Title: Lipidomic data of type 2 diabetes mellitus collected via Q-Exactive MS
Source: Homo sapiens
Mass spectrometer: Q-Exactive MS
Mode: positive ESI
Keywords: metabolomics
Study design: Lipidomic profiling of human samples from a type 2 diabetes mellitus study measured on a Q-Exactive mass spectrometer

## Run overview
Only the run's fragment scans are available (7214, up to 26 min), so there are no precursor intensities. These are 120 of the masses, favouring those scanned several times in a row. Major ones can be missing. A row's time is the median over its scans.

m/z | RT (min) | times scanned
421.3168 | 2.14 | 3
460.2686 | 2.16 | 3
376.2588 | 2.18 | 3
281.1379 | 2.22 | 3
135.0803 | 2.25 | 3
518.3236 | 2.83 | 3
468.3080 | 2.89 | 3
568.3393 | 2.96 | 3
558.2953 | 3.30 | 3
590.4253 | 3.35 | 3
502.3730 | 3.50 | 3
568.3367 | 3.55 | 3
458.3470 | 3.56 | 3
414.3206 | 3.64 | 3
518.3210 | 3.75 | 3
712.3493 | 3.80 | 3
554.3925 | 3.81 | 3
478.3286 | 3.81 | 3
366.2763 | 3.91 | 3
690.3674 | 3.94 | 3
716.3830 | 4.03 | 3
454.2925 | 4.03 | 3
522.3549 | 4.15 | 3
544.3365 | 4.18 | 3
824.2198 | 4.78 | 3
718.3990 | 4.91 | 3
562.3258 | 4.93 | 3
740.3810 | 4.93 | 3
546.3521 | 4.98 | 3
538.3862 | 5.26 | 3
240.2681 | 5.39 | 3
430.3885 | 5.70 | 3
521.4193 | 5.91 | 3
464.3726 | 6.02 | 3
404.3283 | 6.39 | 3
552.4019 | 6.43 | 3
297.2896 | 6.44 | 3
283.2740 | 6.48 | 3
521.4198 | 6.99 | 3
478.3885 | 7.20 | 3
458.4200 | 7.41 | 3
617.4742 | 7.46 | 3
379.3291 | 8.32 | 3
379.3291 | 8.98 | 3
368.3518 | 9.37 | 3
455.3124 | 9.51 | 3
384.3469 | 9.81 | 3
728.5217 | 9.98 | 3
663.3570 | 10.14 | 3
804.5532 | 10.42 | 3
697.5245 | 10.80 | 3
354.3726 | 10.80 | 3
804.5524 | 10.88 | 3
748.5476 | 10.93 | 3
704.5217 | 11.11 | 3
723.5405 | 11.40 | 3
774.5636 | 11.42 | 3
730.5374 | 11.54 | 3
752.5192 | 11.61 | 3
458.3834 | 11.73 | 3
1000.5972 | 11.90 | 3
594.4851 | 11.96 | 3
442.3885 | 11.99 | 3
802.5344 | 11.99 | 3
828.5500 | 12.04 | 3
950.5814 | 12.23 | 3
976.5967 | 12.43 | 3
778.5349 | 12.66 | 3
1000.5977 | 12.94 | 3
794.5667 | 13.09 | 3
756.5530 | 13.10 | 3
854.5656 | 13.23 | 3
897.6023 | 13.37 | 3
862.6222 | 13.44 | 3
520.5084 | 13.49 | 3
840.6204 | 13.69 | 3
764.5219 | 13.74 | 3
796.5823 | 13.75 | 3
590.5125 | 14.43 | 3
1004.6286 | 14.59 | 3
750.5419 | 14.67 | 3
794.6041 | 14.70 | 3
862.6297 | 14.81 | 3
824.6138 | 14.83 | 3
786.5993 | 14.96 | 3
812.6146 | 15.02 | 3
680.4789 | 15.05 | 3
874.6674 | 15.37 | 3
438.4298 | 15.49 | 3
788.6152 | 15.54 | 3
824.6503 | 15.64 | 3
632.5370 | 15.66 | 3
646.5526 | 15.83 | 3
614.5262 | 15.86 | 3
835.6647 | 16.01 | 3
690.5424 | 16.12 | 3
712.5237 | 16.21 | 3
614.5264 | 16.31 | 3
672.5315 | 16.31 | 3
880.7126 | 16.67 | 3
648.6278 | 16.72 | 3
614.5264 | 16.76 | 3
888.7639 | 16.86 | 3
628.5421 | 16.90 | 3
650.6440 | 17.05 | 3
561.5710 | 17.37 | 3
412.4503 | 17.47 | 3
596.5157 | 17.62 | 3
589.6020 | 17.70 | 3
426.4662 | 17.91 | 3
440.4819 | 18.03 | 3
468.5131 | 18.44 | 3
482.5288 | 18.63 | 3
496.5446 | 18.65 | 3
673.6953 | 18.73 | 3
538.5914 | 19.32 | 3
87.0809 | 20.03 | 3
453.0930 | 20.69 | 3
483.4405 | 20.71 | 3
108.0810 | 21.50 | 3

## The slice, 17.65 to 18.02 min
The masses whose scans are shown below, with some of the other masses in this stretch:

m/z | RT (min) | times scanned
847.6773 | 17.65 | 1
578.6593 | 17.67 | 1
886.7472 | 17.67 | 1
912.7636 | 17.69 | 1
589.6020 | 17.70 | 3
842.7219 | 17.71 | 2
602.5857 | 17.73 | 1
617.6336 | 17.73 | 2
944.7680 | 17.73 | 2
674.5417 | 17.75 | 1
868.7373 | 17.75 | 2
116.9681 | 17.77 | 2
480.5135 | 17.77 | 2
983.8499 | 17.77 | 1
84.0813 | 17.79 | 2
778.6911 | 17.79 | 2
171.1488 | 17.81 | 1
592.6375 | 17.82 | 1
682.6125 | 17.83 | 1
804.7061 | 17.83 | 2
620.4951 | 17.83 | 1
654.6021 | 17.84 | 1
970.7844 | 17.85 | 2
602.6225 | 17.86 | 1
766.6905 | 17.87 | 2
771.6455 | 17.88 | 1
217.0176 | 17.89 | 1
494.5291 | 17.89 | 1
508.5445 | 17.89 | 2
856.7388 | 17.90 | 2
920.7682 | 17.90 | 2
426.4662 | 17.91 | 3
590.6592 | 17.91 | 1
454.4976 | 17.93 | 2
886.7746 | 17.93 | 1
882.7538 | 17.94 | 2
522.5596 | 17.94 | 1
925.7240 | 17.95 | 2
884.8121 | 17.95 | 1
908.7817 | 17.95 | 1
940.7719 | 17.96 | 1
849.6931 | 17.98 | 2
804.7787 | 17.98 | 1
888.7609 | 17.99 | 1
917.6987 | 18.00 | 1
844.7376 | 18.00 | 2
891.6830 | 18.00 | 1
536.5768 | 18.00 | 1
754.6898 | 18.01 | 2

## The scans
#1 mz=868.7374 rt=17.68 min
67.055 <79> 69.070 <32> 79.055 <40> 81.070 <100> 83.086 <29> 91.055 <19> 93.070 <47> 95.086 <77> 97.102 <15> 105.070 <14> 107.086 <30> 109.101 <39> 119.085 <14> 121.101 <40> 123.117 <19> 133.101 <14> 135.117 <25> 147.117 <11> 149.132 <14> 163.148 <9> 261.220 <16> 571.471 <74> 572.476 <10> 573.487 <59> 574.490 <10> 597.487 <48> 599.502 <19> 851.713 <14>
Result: Level 3: TG 52:6 | C55H94O6 | [M+NH4]+. Only the total of carbons and double bonds is known.
Fragment ions:
  m/z 851.713 C55H95O6+
  m/z 599.502 C39H67O4+
  m/z 571.471 C37H63O4+
  m/z 163.148 C12H19+
  m/z 149.132 C11H17+
  m/z 147.117 C11H15+
  m/z 135.117 C10H15+
  m/z 133.101 C10H13+
  m/z 123.117 C9H15+
  m/z 121.101 C9H13+
  m/z 119.085 C9H11+
  m/z 109.101 C8H13+
  m/z 107.086 C8H11+
  m/z 105.070 C8H9+
  m/z 97.102 C7H13+
  m/z 95.086 C7H11+
  m/z 93.070 C7H9+
  m/z 91.055 C7H7+
  m/z 83.086 C6H11+
  m/z 81.070 C6H9+
  m/z 79.055 C6H7+
  m/z 69.070 C5H9+
  m/z 67.055 C5H7+

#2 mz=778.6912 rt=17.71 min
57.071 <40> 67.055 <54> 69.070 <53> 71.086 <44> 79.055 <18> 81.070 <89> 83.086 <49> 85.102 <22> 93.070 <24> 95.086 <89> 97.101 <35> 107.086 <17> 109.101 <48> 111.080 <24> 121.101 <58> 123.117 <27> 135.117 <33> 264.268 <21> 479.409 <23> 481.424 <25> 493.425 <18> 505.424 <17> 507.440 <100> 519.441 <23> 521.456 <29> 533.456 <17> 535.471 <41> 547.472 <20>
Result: Lipid: TG 45:2 (C48H88O6, [M+NH4]+). Sum composition; the individual chains are not resolved.
Fragment ions:
  m/z 547.472 C35H63O4+
  m/z 533.456 C34H61O4+
  m/z 521.456 C33H61O4+
  m/z 519.441 C33H59O4+
  m/z 493.425 C31H57O4+
  m/z 479.409 C30H55O4+
  m/z 135.117 C10H15+
  m/z 123.117 C9H15+
  m/z 121.101 C9H13+
  m/z 111.080 C7H11O+
  m/z 109.101 C8H13+
  m/z 107.086 C8H11+
  m/z 97.101 C7H13+
  m/z 95.086 C7H11+
  m/z 93.070 C7H9+
  m/z 85.102 C6H13+
  m/z 83.086 C6H11+
  m/z 81.070 C6H9+
  m/z 79.055 C6H7+
  m/z 71.086 C5H11+
  m/z 69.070 C5H9+
  m/z 67.055 C5H7+
  m/z 57.071 C4H9+

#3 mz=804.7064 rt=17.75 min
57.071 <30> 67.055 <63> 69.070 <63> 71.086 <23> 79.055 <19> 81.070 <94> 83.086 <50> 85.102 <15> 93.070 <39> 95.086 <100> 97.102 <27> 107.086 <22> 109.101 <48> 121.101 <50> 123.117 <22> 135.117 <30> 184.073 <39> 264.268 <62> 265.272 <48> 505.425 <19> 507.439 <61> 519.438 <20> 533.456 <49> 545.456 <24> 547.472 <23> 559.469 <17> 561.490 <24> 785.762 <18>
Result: Lipid: TG 47:3 (C50H90O6, [M+NH4]+).
Fragment ions:
  m/z 561.490 C36H65O4+
  m/z 547.472 C35H63O4+
  m/z 545.456 C35H61O4+
  m/z 533.456 C34H61O4+
  m/z 505.425 C32H57O4+
  m/z 135.117 C10H15+
  m/z 123.117 C9H15+
  m/z 121.101 C9H13+
  m/z 109.101 C8H13+
  m/z 107.086 C8H11+
  m/z 97.102 C7H13+
  m/z 95.086 C7H11+
  m/z 93.070 C7H9+
  m/z 85.102 C6H13+
  m/z 83.086 C6H11+
  m/z 81.070 C6H9+
  m/z 79.055 C6H7+
  m/z 71.086 C5H11+
  m/z 69.070 C5H9+
  m/z 67.055 C5H7+
  m/z 57.071 C4H9+

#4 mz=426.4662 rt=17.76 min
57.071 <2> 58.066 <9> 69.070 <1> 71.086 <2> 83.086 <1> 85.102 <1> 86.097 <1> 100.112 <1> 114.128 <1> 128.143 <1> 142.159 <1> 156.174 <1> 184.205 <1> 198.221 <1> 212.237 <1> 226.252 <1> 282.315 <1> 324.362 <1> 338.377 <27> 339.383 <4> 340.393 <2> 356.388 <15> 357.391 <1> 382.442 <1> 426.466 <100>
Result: The ion is C28H60NO+.

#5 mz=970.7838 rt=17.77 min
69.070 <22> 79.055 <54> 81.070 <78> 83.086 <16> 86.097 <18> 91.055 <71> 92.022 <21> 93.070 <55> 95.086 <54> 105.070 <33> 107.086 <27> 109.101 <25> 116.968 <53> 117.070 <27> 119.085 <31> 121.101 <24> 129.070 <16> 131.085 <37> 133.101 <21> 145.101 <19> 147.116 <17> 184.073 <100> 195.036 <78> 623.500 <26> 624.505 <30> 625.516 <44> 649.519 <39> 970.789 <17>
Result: Fragments with one fitting formula: 145.101 C11H13+, 133.101 C10H13+, 131.085 C10H11+, 129.070 C10H9+, 121.101 C9H13+, 119.085 C9H11+, 117.070 C9H9+, 109.101 C8H13+, 107.086 C8H11+, 105.070 C8H9+, 95.086 C7H11+, 93.070 C7H9+, 91.055 C7H7+, 86.097 C5H12N+, 83.086 C6H11+, 81.070 C6H9+, 79.055 C6H7+, 69.070 C5H9+. Often a marker: 91.055 (benzyl or tropylium); isomers are possible.

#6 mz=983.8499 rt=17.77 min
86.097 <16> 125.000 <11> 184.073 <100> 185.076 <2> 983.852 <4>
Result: [M+H]+ of C58H115N2O7P; a weak lead is CCCCCCCCCCCC=CC(OC(=O)CCCCCCCCCCCCCCCC)C(COP(=O)([O-])OCC[N+](C)(C)C)NC(=O)CCCCCCCCCCCCCCCCCCC or something close to it.
Fragment ions:
  m/z 983.852 C58H116N2O7P+ precursor
  m/z 184.073 C5H15NO4P+
  m/z 125.000 C2H6O4P+
  m/z 86.097 C5H12N+

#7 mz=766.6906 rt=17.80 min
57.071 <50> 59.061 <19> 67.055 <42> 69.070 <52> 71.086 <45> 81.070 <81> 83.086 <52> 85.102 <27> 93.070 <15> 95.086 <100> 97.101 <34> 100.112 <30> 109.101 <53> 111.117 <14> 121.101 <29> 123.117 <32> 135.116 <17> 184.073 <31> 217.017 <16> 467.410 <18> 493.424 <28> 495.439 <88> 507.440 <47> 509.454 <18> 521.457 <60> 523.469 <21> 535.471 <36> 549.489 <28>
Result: Level 4: C47H92NO6+.
Fragment ions:
  m/z 549.489 C35H65O4+
  m/z 521.457 C33H61O4+
  m/z 507.440 C32H59O4+
  m/z 467.410 C29H55O4+
  m/z 135.116 C10H15+
  m/z 123.117 C9H15+
  m/z 121.101 C9H13+
  m/z 111.117 C8H15+
  m/z 109.101 C8H13+
  m/z 100.112 C6H14N+
  m/z 97.101 C7H13+
  m/z 95.086 C7H11+
  m/z 93.070 C7H9+
  m/z 85.102 C6H13+
  m/z 83.086 C6H11+
  m/z 81.070 C6H9+
  m/z 71.086 C5H11+
  m/z 69.070 C5H9+
  m/z 67.055 C5H7+
  m/z 57.071 C4H9+

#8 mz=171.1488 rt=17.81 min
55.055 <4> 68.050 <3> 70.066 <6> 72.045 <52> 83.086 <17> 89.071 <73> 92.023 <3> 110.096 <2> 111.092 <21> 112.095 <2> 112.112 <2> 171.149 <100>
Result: Likely formula C9H18N2O ([M+H]+, ion C9H19N2O+).
Fragment ions:
  m/z 171.149 C9H19N2O+ precursor
  m/z 111.092 C6H11N2+
  m/z 89.071 C3H9N2O+
  m/z 83.086 C6H11+
  m/z 72.045 C3H6NO+
  m/z 70.066 C4H8N+
  m/z 55.055 C4H7+
Ranked candidates for C9H18N2O [M+H]+:
  0.28 3-Cyclohexyl-1,1-dimethylurea, CN(C)C(=O)NC1CCCCC1
  0.72 none of these

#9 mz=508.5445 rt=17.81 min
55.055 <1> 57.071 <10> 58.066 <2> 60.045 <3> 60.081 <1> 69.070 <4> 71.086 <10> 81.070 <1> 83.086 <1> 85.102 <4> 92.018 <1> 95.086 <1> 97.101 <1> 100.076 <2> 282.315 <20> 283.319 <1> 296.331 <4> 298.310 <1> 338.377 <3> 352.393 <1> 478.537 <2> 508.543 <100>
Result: Fragments with one fitting formula: 100.076 C5H10NO+, 95.086 C7H11+, 85.102 C6H13+, 83.086 C6H11+, 81.070 C6H9+, 71.086 C5H11+, 69.070 C5H9+, 60.081 C3H10N+.

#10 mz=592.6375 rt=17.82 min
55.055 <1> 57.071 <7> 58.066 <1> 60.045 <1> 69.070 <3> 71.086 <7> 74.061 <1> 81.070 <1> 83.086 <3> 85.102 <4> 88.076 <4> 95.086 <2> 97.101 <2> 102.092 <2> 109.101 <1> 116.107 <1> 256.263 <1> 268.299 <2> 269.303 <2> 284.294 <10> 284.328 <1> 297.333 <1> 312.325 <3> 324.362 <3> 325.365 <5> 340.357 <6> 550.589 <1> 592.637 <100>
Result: [M+H]+ of C40H81NO; a weak lead is N-docosyloctadecanamide, CCCCCCCCCCCCCCCCCCCCCCNC(=O)CCCCCCCCCCCCCCCCC or something close to it.
Fragment ions:
  m/z 592.637 C40H82NO+ precursor
  m/z 340.357 C22H46NO+
  m/z 324.362 C22H46N+
  m/z 284.294 C18H38NO+
  m/z 116.107 C6H14NO+
  m/z 109.101 C8H13+
  m/z 102.092 C5H12NO+
  m/z 97.101 C7H13+
  m/z 95.086 C7H11+
  m/z 88.076 C4H10NO+
  m/z 85.102 C6H13+
  m/z 83.086 C6H11+
  m/z 81.070 C6H9+
  m/z 74.061 C3H8NO+
  m/z 71.086 C5H11+
  m/z 69.070 C5H9+
  m/z 60.045 C2H6NO+
  m/z 58.066 C3H8N+
  m/z 57.071 C4H9+
  m/z 55.055 C4H7+
Ranked candidates for C40H81NO [M+H]+:
  0.13 N-docosyloctadecanamide, CCCCCCCCCCCCCCCCCCCCCCNC(=O)CCCCCCCCCCCCCCCCC
  0.12 N-octadecyldocosanamide, CCCCCCCCCCCCCCCCCCCCCC(=O)NCCCCCCCCCCCCCCCCCC
  0.03 N-icosylicosanamide, CCCCCCCCCCCCCCCCCCCCNC(=O)CCCCCCCCCCCCCCCCCCC
  0.72 none of these

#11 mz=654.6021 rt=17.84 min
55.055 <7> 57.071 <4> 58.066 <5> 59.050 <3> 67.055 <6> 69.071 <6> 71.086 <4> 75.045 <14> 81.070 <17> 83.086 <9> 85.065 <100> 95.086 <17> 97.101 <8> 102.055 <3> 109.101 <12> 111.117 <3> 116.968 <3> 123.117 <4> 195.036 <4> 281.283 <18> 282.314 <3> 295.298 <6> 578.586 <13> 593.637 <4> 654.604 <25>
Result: Tentative composition C40H80NO5+.
Fragment ions:
  m/z 654.604 C40H80NO5+ precursor
  m/z 123.117 C9H15+
  m/z 109.101 C8H13+
  m/z 97.101 C7H13+
  m/z 95.086 C7H11+
  m/z 85.065 C5H9O+
  m/z 83.086 C6H11+
  m/z 81.070 C6H9+
  m/z 75.045 C3H7O2+
  m/z 69.071 C5H9+
  m/z 67.055 C5H7+
  m/z 57.071 C4H9+
  m/z 55.055 C4H7+

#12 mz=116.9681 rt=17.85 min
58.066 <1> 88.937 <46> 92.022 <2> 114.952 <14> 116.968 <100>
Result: Reads as inorganic or metal-containing ion.

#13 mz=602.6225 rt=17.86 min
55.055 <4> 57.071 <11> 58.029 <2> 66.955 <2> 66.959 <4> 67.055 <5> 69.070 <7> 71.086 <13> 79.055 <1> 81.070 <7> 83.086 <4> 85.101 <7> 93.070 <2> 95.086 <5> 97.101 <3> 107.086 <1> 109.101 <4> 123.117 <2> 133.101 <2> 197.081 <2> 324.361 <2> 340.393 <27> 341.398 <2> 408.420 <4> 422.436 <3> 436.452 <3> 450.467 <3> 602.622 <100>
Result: Tentative composition C41H80NO+.
Fragment ions:
  m/z 602.622 C41H80NO+ precursor
  m/z 450.467 C30H60NO+
  m/z 436.452 C29H58NO+
  m/z 422.436 C28H56NO+
  m/z 408.420 C27H54NO+
  m/z 133.101 C10H13+
  m/z 123.117 C9H15+
  m/z 109.101 C8H13+
  m/z 97.101 C7H13+
  m/z 95.086 C7H11+
  m/z 93.070 C7H9+
  m/z 85.101 C6H13+
  m/z 83.086 C6H11+
  m/z 81.070 C6H9+
  m/z 71.086 C5H11+
  m/z 69.070 C5H9+
  m/z 67.055 C5H7+
  m/z 58.029 C2H4NO+
  m/z 57.071 C4H9+
  m/z 55.055 C4H7+
Ranked candidates for C41H79NO [M+H]+:
  0.08 CCCCCC=CCC=CCCCCCCCC(=O)NCCCCCCCCCCCCCCCCCCCCCCC (in silico)
  0.05 CCCCCC=CCC=CCCCCCCCC(=O)N(C)CCCCCCCCCCCCCCCCCCCCCC (in silico)
  0.87 none of these

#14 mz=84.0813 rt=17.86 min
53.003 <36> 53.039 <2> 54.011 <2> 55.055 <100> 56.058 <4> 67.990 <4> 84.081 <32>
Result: Tentative composition C5H10N+.
Fragment ions:
  m/z 84.081 C5H10N+ precursor
  m/z 55.055 C4H7+

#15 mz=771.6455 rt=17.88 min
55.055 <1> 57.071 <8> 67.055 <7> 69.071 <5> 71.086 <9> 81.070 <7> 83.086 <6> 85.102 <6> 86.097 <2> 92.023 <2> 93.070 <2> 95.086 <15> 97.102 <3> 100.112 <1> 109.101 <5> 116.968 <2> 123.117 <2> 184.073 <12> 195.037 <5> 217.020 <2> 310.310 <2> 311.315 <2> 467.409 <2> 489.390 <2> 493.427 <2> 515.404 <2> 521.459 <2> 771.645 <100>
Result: Fragments with one fitting formula: 123.117 C9H15+, 109.101 C8H13+, 100.112 C6H14N+, 95.086 C7H11+, 93.070 C7H9+, 86.097 C5H12N+, 85.102 C6H13+, 83.086 C6H11+, 81.070 C6H9+, 71.086 C5H11+.

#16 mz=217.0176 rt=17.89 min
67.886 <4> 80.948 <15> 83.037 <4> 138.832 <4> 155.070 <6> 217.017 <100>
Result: Reads as inorganic or metal-containing ion.

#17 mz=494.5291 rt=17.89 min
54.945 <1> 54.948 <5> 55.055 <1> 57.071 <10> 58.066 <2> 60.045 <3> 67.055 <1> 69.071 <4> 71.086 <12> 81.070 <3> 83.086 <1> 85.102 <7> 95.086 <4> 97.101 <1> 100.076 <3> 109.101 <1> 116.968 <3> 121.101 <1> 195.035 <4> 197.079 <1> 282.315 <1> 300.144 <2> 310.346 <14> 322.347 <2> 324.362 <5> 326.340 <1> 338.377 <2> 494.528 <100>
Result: Tentative composition C33H68NO+.
Fragment ions:
  m/z 494.528 C33H68NO+ precursor
  m/z 322.347 C22H44N+
  m/z 282.315 C19H40N+
  m/z 121.101 C9H13+
  m/z 109.101 C8H13+
  m/z 100.076 C5H10NO+
  m/z 97.101 C7H13+
  m/z 95.086 C7H11+
  m/z 85.102 C6H13+
  m/z 83.086 C6H11+
  m/z 81.070 C6H9+
  m/z 71.086 C5H11+
  m/z 69.071 C5H9+
  m/z 67.055 C5H7+
  m/z 60.045 C2H6NO+
  m/z 58.066 C3H8N+
  m/z 57.071 C4H9+
  m/z 55.055 C4H7+

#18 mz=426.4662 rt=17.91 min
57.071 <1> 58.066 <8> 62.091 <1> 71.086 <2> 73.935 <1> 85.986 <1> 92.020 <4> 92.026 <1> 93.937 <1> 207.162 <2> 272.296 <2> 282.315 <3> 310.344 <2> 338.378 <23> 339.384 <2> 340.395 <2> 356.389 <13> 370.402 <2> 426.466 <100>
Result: The ion is C28H60NO+.
Fragment ions:
  m/z 426.466 C28H60NO+ precursor
  m/z 356.389 C23H50NO+
  m/z 340.395 C23H50N+
  m/z 338.378 C23H48N+
  m/z 282.315 C19H40N+
  m/z 272.296 C17H38NO+
  m/z 71.086 C5H11+
  m/z 58.066 C3H8N+
  m/z 57.071 C4H9+

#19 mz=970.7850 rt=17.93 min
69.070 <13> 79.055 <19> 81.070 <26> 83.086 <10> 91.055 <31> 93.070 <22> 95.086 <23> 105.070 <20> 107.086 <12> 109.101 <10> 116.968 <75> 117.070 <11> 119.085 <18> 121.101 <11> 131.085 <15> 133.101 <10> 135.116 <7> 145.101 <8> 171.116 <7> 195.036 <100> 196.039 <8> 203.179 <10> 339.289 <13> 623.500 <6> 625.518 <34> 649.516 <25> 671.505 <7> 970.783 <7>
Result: Level 3: TG 60:11 | C63H100O6 | [M+NH4]+.
Fragment ions:
  m/z 970.783 C63H104NO6+ precursor
  m/z 671.505 C45H67O4+
  m/z 625.518 C41H69O4+
  m/z 339.289 C21H39O3+
  m/z 203.179 C15H23+
  m/z 171.116 C13H15+
  m/z 145.101 C11H13+
  m/z 135.116 C10H15+
  m/z 133.101 C10H13+
  m/z 131.085 C10H11+
  m/z 121.101 C9H13+
  m/z 119.085 C9H11+
  m/z 117.070 C9H9+
  m/z 109.101 C8H13+
  m/z 107.086 C8H11+
  m/z 105.070 C8H9+
  m/z 95.086 C7H11+
  m/z 93.070 C7H9+
  m/z 91.055 C7H7+
  m/z 83.086 C6H11+
  m/z 81.070 C6H9+
  m/z 79.055 C6H7+
  m/z 69.070 C5H9+

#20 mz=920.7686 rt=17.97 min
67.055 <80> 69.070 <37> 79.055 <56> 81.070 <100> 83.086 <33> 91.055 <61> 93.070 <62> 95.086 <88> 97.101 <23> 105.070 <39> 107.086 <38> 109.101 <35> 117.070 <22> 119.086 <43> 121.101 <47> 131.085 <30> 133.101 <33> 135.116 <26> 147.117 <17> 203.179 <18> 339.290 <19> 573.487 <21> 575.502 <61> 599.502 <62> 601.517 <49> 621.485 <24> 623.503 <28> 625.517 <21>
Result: [M+NH4]+ of TG 56:8, C59H98O6 (rule-based lipid annotation).
Fragment ions:
  m/z 623.503 C41H67O4+
  m/z 575.502 C37H67O4+
  m/z 573.487 C37H65O4+
  m/z 339.290 C21H39O3+
  m/z 203.179 C15H23+
  m/z 147.117 C11H15+
  m/z 135.116 C10H15+
  m/z 133.101 C10H13+
  m/z 131.085 C10H11+
  m/z 121.101 C9H13+
  m/z 119.086 C9H11+
  m/z 117.070 C9H9+
  m/z 109.101 C8H13+
  m/z 107.086 C8H11+
  m/z 105.070 C8H9+
  m/z 97.101 C7H13+
  m/z 95.086 C7H11+
  m/z 93.070 C7H9+
  m/z 91.055 C7H7+
  m/z 83.086 C6H11+
  m/z 81.070 C6H9+
  m/z 79.055 C6H7+
  m/z 69.070 C5H9+
  m/z 67.055 C5H7+

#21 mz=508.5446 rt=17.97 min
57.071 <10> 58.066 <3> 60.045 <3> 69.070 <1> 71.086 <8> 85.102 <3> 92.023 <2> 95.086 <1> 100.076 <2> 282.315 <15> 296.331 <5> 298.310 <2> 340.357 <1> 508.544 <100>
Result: The ion is C34H70NO+.
Fragment ions:
  m/z 508.544 C34H70NO+ precursor
  m/z 298.310 C19H40NO+
  m/z 296.331 C20H42N+
  m/z 282.315 C19H40N+
  m/z 100.076 C5H10NO+
  m/z 95.086 C7H11+
  m/z 85.102 C6H13+
  m/z 71.086 C5H11+
  m/z 69.070 C5H9+
  m/z 60.045 C2H6NO+
  m/z 58.066 C3H8N+
  m/z 57.071 C4H9+

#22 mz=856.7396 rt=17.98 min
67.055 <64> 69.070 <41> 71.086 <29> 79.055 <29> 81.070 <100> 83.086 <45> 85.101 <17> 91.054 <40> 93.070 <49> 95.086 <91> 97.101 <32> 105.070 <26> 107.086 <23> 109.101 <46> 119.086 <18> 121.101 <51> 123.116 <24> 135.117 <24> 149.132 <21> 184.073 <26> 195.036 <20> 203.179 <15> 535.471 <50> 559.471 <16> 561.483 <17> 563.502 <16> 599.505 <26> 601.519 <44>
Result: [M+NH4]+ of TG 51:5, C54H94O6 (rule-based lipid annotation). Sum composition; the individual chains are not resolved.
Fragment ions:
  m/z 601.519 C39H69O4+
  m/z 599.505 C39H67O4+
  m/z 535.471 C34H63O4+
  m/z 149.132 C11H17+
  m/z 135.117 C10H15+
  m/z 123.116 C9H15+
  m/z 121.101 C9H13+
  m/z 119.086 C9H11+
  m/z 109.101 C8H13+
  m/z 107.086 C8H11+
  m/z 105.070 C8H9+
  m/z 97.101 C7H13+
  m/z 95.086 C7H11+
  m/z 93.070 C7H9+
  m/z 91.054 C7H7+
  m/z 85.101 C6H13+
  m/z 83.086 C6H11+
  m/z 81.070 C6H9+
  m/z 79.055 C6H7+
  m/z 71.086 C5H11+
  m/z 69.070 C5H9+
  m/z 67.055 C5H7+

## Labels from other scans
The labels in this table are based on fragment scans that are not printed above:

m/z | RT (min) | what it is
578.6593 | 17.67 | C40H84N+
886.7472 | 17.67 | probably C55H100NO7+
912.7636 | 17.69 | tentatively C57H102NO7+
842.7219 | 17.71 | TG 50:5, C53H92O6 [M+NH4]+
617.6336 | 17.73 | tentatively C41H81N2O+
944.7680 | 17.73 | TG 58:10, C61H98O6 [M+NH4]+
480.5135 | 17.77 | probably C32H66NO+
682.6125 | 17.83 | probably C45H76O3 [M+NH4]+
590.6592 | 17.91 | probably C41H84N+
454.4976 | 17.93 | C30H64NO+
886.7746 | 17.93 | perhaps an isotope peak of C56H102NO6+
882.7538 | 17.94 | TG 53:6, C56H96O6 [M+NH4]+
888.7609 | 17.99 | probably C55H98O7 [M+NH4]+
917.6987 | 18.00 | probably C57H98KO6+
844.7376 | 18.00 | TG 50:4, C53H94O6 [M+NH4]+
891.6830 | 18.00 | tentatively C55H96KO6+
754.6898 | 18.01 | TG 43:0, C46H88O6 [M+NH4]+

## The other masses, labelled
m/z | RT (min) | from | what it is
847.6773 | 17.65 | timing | probably [M+Na]+ of the molecule that gives 842.7219 (TG 50:5)
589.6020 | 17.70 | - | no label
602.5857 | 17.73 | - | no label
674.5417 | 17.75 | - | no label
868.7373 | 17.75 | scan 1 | TG 52:6, C55H94O6 [M+NH4]+
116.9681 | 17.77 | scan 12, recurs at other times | probably an inorganic or metal-containing ion (perhaps background, or a peak's tail)
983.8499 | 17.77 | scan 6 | tentatively CCCCCCCCCCCC=CC(OC(=O)CCCCCCCCCCCCCCCC)C(COP(=O)([O-])OCC[N+](C)(C)C)NC(=O)CCCCCCCCCCCCCCCCCCC or an isomer, C58H115N2O7P [M+H]+
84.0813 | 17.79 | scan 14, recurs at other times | tentatively C5H10N+ (perhaps background, or a peak's tail)
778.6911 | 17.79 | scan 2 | TG 45:2, C48H88O6 [M+NH4]+
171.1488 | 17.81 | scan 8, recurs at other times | probably C9H18N2O [M+H]+ (perhaps background, or a peak's tail)
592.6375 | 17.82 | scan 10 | tentatively N-docosyloctadecanamide or an isomer, C40H81NO [M+H]+
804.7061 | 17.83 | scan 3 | TG 47:3, C50H90O6 [M+NH4]+
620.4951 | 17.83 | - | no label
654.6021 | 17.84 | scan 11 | tentatively C40H80NO5+
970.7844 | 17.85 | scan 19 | TG 60:11, C63H100O6 [M+NH4]+
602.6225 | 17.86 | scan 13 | tentatively C41H80NO+
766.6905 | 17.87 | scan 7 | C47H92NO6+
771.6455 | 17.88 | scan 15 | no label
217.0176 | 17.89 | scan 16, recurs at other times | probably an inorganic or metal-containing ion (perhaps background, or a peak's tail)
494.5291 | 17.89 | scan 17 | tentatively C33H68NO+
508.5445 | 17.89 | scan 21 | C34H70NO+
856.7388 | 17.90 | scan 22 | TG 51:5, C54H94O6 [M+NH4]+
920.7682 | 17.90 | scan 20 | TG 56:8, C59H98O6 [M+NH4]+
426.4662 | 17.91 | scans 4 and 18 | probably C28H60NO+
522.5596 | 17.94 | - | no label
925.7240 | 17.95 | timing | probably [M+Na]+ of the molecule that gives 920.7682 (TG 56:8)
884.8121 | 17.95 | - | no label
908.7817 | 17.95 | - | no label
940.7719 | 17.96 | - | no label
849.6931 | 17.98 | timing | probably [M+Na]+ of the molecule that gives 844.7376 (TG 50:4)
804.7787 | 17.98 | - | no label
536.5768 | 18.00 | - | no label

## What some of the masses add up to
- At 17.71 min, 2 masses probably come from one molecule, TG 50:5 (C53H92O6): 842.7219 [M+NH4]+ and 847.6773 [M+Na]+.
- At 17.90 min, 2 masses probably come from one molecule, TG 56:8 (C59H98O6): 920.7682 [M+NH4]+ and 925.7240 [M+Na]+.
- At 18.00 min, 2 masses probably come from one molecule, TG 50:4 (C53H94O6): 844.7376 [M+NH4]+ and 849.6931 [M+Na]+.